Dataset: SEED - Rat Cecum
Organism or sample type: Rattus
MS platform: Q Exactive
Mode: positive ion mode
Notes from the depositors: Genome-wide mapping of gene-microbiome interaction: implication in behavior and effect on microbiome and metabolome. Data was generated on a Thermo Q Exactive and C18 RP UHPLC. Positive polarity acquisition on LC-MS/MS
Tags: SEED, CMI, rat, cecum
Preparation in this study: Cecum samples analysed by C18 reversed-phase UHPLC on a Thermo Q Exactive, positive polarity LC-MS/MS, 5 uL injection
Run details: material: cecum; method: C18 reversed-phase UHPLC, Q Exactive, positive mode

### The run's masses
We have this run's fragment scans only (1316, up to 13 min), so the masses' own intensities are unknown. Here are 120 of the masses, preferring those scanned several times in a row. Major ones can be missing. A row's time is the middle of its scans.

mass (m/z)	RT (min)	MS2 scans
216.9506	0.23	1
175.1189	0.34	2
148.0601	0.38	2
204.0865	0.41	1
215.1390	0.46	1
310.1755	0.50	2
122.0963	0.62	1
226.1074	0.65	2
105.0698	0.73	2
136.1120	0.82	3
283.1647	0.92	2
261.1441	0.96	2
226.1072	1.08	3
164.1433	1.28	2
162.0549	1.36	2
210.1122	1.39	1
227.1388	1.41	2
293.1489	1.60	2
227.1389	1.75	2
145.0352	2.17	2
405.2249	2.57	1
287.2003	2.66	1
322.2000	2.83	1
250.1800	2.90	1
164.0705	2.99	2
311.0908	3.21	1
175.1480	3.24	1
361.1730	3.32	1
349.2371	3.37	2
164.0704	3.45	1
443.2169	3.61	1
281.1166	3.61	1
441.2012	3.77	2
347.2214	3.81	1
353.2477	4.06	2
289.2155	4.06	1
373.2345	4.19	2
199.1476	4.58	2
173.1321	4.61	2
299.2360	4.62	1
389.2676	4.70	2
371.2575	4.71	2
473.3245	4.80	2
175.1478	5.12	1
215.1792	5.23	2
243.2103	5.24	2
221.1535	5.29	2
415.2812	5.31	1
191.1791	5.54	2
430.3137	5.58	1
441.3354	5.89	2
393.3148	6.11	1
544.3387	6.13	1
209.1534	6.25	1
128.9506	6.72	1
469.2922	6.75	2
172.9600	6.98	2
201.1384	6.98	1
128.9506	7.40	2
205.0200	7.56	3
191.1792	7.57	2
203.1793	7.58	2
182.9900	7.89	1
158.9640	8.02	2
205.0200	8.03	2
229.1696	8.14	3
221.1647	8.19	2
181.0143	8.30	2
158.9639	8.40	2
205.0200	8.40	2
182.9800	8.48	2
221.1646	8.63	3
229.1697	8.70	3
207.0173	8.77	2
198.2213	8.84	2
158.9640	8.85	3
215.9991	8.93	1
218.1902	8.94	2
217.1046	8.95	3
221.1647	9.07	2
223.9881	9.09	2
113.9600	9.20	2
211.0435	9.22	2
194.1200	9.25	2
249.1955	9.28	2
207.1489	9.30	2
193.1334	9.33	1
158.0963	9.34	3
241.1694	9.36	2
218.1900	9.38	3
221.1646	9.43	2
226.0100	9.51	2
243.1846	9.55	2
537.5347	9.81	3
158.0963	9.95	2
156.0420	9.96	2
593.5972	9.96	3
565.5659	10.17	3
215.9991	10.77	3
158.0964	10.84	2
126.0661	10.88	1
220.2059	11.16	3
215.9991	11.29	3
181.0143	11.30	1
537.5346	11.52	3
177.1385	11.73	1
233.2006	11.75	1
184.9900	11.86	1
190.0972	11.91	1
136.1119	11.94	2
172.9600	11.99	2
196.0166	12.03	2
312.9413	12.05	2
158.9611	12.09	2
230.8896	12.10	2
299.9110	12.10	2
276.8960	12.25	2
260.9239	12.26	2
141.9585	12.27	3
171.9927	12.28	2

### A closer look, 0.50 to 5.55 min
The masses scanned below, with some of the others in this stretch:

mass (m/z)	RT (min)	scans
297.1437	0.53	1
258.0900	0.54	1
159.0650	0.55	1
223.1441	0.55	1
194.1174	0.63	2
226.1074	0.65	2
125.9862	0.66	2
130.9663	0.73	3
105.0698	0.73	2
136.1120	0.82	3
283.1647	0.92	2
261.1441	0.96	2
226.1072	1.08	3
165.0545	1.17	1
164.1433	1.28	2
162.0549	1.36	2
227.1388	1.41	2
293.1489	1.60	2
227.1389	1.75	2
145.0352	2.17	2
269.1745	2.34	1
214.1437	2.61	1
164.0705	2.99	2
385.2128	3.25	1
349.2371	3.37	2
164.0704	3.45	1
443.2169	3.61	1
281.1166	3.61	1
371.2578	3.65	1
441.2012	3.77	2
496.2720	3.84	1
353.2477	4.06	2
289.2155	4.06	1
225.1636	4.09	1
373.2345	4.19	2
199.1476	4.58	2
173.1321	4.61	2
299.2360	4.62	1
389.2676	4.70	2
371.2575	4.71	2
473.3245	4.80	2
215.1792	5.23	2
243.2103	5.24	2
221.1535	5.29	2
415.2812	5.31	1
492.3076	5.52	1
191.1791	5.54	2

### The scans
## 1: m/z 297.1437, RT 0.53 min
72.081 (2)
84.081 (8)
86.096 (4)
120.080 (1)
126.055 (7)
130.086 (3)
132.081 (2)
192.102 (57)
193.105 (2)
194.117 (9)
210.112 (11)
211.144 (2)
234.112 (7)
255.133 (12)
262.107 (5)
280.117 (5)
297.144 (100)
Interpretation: Ion formula C14H21N2O5+; adduct and structure open. A better scan would help confirm this. Confidence 0.96.
Annotated peaks:
  84.081 C5H10N+
  86.096 C5H12N+
  126.055 C6H8NO2+ (loss of C8H13NO3)
  130.086 C6H12NO2+ (loss of C8H9NO3)
  192.102 C11H14NO2+ (loss of C3H7NO3)
  194.117 C11H16NO2+ (loss of C3H5NO3)
  210.112 C11H16NO3+ (loss of C3H5NO2)
  234.112 C13H16NO3+ (loss of CH5NO2)
  255.133 C12H19N2O4+ (loss of C2H2O)
  262.107 C14H16NO4+ (loss of H2O + NH3)
  280.117 C14H18NO5+ (loss of NH3)
  297.144 C14H21N2O5+ (precursor)
Chance of each structure for C14H20N2O5 [M+H]+:
  CC(=O)NC(CCCCn1cc(O)c(=O)cc1C)C(=O)O (in silico), p=0.10
  CC(=O)NC(CCCCn1ccc(=O)c(O)c1C)C(=O)O (in silico), p=0.04
  CC(=O)NC(CCCCNCC(=O)c1ccco1)C(=O)O (in silico), p=0.04
  not listed, p=0.82

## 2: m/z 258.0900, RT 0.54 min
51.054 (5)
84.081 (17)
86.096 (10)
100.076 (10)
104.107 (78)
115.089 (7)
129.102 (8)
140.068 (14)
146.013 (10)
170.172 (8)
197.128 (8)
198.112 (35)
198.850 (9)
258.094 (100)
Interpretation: Fragments with one fitting formula: 129.102 C6H13N2O+, 104.107 C5H14NO+, 100.076 C5H10NO+, 86.096 C5H12N+, 84.081 C5H10N+. Formula candidates: C10H16N3O3S+ 0.49.

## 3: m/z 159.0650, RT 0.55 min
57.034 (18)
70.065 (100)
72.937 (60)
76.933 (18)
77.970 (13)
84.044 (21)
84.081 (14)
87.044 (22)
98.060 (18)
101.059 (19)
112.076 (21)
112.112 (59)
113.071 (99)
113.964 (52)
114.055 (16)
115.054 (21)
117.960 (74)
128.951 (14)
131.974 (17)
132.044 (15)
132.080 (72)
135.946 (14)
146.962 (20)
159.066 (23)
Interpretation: Fragments with one fitting formula: 114.055 C5H8NO2+, 113.071 C5H9N2O+, 98.060 C5H8NO+, 87.044 C4H7O2+, 84.044 C4H6NO+, 57.034 C3H5O+.

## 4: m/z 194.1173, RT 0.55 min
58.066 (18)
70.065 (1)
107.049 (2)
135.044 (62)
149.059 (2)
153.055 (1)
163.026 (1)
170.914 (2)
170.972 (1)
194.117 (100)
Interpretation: [M]+ of C11H16NO2; best candidate, uncertain: (4-carboxyphenyl)methyl-trimethylazanium, C[N+](C)(C)Cc1ccc(C(=O)O)cc1. Confidence 0.57.
Annotated peaks:
  58.066 C3H8N+ (loss of C8H8O2)
  135.044 C8H7O2+ (loss of C3H9N)
  194.117 C11H16NO2+ (precursor)
Chance of each structure for C11H16NO2 [M]+:
  (4-carboxyphenyl)methyl-trimethylazanium, C[N+](C)(C)Cc1ccc(C(=O)O)cc1, p=0.57
  (3-carboxyphenyl)methyl-trimethylazanium, C[N+](C)(C)Cc1cccc(C(=O)O)c1, p=0.06
  not listed, p=0.37

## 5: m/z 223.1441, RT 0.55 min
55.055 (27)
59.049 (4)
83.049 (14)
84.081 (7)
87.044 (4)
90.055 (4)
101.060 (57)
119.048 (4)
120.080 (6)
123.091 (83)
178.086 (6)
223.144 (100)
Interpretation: Tentative composition C12H19N2O2+. Confidence 0.84.
Annotated peaks:
  55.055 C4H7+ (loss of C8H12N2O2)
  59.049 C3H7O+ (loss of C9H12N2O)
  83.049 C5H7O+ (loss of C7H12N2O)
  84.081 C5H10N+ (loss of C7H9NO2)
  87.044 C4H7O2+ (loss of C8H12N2)
  90.055 C3H8NO2+ (loss of C9H11N)
  101.060 C5H9O2+ (loss of C7H10N2)
  119.048 C8H7O+ (loss of C4H12N2O)
  120.080 C8H10N+ (loss of C4H9NO2)
  123.091 C7H11N2+ (loss of C5H8O2)
  178.086 C10H12NO2+ (loss of C2H7N)
  223.144 C12H19N2O2+ (precursor)

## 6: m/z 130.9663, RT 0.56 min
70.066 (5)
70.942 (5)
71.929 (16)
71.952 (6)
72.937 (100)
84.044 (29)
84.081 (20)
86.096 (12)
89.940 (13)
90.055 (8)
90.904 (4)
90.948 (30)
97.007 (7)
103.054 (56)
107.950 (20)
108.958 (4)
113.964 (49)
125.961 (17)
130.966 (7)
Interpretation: Reads as inorganic or metal-containing ion. Confidence 0.80.

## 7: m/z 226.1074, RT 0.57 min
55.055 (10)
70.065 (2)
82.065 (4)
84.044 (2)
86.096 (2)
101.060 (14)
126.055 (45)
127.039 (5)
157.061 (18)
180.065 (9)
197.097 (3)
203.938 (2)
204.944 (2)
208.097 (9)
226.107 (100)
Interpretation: Tentative composition C11H16NO4+. Confidence 0.63.
Annotated peaks:
  55.055 C4H7+ (loss of C7H9NO4)
  70.065 C4H8N+ (loss of C7H8O4)
  82.065 C5H8N+ (loss of C6H8O4)
  84.044 C4H6NO+ (loss of C7H10O3)
  86.096 C5H12N+ (loss of C6H4O4)
  101.060 C5H9O2+ (loss of C6H7NO2)
  126.055 C6H8NO2+ (loss of C5H8O2)
  127.039 C6H7O3+ (loss of C5H9NO)
  180.065 C9H10NO3+ (loss of C2H6O)
  208.097 C11H14NO3+ (loss of H2O)
  226.107 C11H16NO4+ (precursor)
Chance of each structure for C11H15NO4 [M+H]+:
  5-(3-hydroxy-2-methyl-4-oxo-1-pyridinyl)pentanoic acid, Cc1c(O)c(=O)ccn1CCCCC(=O)O, p=0.35
  not listed, p=0.65

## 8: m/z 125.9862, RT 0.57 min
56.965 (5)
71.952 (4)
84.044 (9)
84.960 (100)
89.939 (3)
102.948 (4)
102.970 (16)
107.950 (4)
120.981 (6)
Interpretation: Probably not a sample metabolite as such: calcium adduct ion, CaC3H4NO2+. Confidence 0.65.

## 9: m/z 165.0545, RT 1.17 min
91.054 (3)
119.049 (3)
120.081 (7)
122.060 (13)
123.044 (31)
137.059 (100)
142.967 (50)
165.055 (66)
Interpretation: Ion formula C9H9O3+; adduct and structure open. Confidence 0.97.
Annotated peaks:
  123.044 C7H7O2+ (loss of C2H2O)
  137.059 C8H9O2+ (loss of CO)
  165.055 C9H9O3+ (precursor)

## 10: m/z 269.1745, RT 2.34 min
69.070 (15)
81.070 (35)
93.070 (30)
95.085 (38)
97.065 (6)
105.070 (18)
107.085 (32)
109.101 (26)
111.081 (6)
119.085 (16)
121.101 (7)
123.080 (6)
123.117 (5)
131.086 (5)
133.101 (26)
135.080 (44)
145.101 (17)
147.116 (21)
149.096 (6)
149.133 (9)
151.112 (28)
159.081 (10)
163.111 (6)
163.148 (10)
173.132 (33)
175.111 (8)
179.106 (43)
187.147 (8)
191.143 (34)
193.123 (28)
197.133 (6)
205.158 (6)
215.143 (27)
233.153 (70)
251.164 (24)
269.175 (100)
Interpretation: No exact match. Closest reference: FA 18:2;O3 ([M+H-H2O]+ 311.2217), shifted by -42.0470 (-C3H6). That gives C15H25O4+. The scaffold is a hypothesis.
Annotated peaks:
  69.070 C5H9+
  81.070 C6H9+ (loss of C9H16O4)
  93.070 C7H9+ (loss of C8H16O4)
  95.085 C7H11+ (loss of C8H14O4)
  97.065 C6H9O+ (loss of C9H16O3)
  105.070 C8H9+ (loss of C7H16O4)
  107.085 C8H11+ (loss of C7H14O4)
  109.101 C8H13+ (loss of C7H12O4)
  111.081 C7H11O+ (loss of C8H14O3)
  119.085 C9H11+ (loss of C6H14O4)
  121.101 C9H13+ (loss of C6H12O4)
  123.080 C8H11O+ (loss of C7H14O3)
  123.117 C9H15+ (loss of C6H10O4)
  131.086 C10H11+
  133.101 C10H13+ (loss of C5H12O4)
  135.080 C9H11O+ (loss of C6H14O3)
  145.101 C11H13+
  147.116 C11H15+ (loss of C4H10O4)
  149.096 C10H13O+ (loss of C5H12O3)
  149.133 C11H17+ (loss of C4H8O4)
  151.112 C10H15O+ (loss of C5H10O3)
  163.111 C11H15O+ (loss of C4H10O3)
  173.132 C13H17+
  187.147 C14H19+
  193.123 C12H17O2+ (loss of C3H8O2)
  197.133 C15H17+
  215.143 C15H19O+ (loss of 3 H2O)
  233.153 C15H21O2+ (loss of 2 H2O)
  251.164 C15H23O3+ (loss of H2O)
  269.175 C15H25O4+ (precursor)

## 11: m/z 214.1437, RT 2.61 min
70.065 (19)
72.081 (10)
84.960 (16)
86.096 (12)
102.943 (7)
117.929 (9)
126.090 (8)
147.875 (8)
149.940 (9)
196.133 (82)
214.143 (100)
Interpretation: Ion formula C11H20NO3+; adduct and structure open. Confidence 0.97.
Annotated peaks:
  70.065 C4H8N+ (loss of C7H12O3)
  72.081 C4H10N+ (loss of C7H10O3)
  86.096 C5H12N+ (loss of C6H8O3)
  196.133 C11H18NO2+ (loss of H2O)
  214.143 C11H20NO3+ (precursor)
Chance of each structure:
  7-(2-oxopyrrolidin-1-yl)heptanoic acid, O=C(O)CCCCCCN1CCCC1=O as [M+H]+, p=0.08
  COC(=O)C1C(O)CC2CCC1[N+]2(C)C as [M]+, p=0.04
  O=C(O)CCCCCC(=O)N1CCCC1 as [M+H]+ (in silico), p=0.03
  not listed, p=0.85

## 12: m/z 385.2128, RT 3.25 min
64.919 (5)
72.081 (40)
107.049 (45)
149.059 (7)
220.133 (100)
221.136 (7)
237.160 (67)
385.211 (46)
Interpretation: Ion formula C22H29N2O4+; adduct and structure open. Confidence 0.98.
Annotated peaks:
  72.081 C4H10N+
  107.049 C7H7O+
  149.059 C9H9O2+
  220.133 C13H18NO2+ (loss of C9H11NO2)
  237.160 C13H21N2O2+ (loss of C9H8O2)
  385.211 C22H29N2O4+ (precursor)

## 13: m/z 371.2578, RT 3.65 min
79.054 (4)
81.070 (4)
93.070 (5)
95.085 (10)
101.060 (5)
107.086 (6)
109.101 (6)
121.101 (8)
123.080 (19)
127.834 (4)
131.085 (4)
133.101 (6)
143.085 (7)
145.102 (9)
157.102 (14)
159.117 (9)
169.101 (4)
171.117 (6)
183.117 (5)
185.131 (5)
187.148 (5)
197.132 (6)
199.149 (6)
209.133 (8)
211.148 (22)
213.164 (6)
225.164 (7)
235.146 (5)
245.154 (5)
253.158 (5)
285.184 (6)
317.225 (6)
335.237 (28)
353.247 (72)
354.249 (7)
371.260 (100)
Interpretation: Level 3: related to the [M+H-2H2O]+ ion of 6a,12a-Dihydroxylithocholic acid, CC(CCC(=O)O)C1CCC2C3CC(O)C4CC(O)CCC4(C)C3CC(O)C12C, with -H2 (-2.0157 Da). Ion formula C24H35O3+. The formula is firmer than the structure.
Annotated peaks:
  93.070 C7H9+
  95.085 C7H11+
  107.086 C8H11+
  109.101 C8H13+
  121.101 C9H13+
  131.085 C10H11+
  133.101 C10H13+
  143.085 C11H11+
  145.102 C11H13+
  159.117 C12H15+
  169.101 C13H13+
  171.117 C13H15+
  183.117 C14H15+ (loss of C10H20O3)
  185.131 C14H17+ (loss of C10H18O3)
  187.148 C14H19+ (loss of C10H16O3)
  197.132 C15H17+ (loss of C9H18O3)
  209.133 C16H17+ (loss of C8H18O3)
  211.148 C16H19+ (loss of C8H16O3)
  213.164 C16H21+ (loss of C8H14O3)
  225.164 C17H21+ (loss of C7H14O3)
  245.154 C16H21O2+ (loss of C8H14O)
  317.225 C24H29+ (loss of 3 H2O)
  335.237 C24H31O+ (loss of 2 H2O)
  353.247 C24H33O2+ (loss of H2O)
  371.260 C24H35O3+ (precursor)

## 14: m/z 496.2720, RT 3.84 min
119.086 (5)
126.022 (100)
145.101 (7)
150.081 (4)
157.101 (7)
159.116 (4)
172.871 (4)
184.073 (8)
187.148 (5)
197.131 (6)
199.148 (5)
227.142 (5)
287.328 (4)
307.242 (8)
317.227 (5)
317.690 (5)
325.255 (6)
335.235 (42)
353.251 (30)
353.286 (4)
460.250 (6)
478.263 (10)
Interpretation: Ion formula C26H42NO6S+; adduct and structure open. Confidence 0.99. Likely class: Steroids and steroid derivatives.
Annotated peaks:
  119.086 C9H11+
  126.022 C2H8NO3S+
  145.101 C11H13+
  157.101 C12H13+
  187.148 C14H19+
  197.131 C15H17+
  199.148 C15H19+
  227.142 C16H19O+
  307.242 C23H31+
  317.227 C24H29+
  325.255 C20H37OS+ (loss of C6H5NO5)
  353.251 C21H37O2S+ (loss of C5H5NO4)
  460.250 C26H38NO4S+ (loss of 2 H2O)
  478.263 C26H40NO5S+ (loss of H2O)

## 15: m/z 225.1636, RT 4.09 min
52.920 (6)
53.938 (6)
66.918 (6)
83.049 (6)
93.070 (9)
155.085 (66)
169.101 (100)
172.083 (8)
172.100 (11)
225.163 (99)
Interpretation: Ion formula C17H21+; adduct and structure open. Confidence 1.00.
Annotated peaks:
  93.070 C7H9+ (loss of C10H12)
  155.085 C12H11+ (loss of C5H10)
  169.101 C13H13+ (loss of C4H8)
  225.163 C17H21+ (precursor)

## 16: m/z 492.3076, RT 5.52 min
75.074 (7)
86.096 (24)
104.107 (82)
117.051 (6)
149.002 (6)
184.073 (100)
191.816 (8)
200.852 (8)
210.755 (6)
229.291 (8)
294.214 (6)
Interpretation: lysophosphatidylcholine; LPC 16:2; C24H46NO7P; [M+H]+. The chain is known only by its carbons and double bonds.
Annotated peaks:
  86.096 C5H12N+
  104.107 C5H14NO+
  184.073 C5H15NO4P+

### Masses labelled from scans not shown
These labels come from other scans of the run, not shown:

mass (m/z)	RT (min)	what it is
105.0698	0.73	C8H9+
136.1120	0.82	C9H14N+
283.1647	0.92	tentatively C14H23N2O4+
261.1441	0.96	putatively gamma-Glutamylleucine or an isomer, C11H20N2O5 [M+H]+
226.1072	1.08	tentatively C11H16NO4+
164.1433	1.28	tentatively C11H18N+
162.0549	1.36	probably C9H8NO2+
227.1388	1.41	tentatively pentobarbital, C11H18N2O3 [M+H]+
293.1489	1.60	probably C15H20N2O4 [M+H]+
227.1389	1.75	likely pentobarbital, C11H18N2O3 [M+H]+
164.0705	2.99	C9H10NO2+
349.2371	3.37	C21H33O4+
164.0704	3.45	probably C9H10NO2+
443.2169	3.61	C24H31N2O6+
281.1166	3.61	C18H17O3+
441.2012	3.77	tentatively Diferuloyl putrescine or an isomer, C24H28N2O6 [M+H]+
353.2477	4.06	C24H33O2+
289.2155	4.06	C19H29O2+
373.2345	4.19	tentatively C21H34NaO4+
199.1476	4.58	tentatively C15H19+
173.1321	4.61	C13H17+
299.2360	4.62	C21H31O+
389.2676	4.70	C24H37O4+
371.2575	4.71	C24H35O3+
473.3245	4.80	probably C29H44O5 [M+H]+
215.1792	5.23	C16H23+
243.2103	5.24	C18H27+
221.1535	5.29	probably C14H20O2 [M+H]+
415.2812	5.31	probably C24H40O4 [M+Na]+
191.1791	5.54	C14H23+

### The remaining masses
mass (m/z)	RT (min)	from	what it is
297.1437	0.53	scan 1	probably C14H21N2O5+
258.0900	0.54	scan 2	unassigned
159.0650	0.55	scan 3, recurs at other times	unassigned (perhaps background, or a peak's tail)
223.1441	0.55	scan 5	tentatively C12H19N2O2+
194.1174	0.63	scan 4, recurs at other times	tentatively (4-carboxyphenyl)methyl-trimethylazanium, C11H16NO2 [M]+, usually a lab contaminant (perhaps background, or a peak's tail)
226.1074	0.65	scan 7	tentatively C11H16NO4+
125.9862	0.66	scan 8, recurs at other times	probably a calcium adduct ion (perhaps background, or a peak's tail)
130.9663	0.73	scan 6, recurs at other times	probably an inorganic or metal-containing ion (perhaps background, or a peak's tail)
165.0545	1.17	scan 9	C9H9O3+
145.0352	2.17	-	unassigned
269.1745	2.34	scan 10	C15H25O4+
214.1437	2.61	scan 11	C11H20NO3+
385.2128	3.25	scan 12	C22H29N2O4+
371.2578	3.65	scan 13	C24H35O3+
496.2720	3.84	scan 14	C26H42NO6S+
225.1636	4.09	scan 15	C17H21+
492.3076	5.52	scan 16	LPC 16:2, C24H46NO7P [M+H]+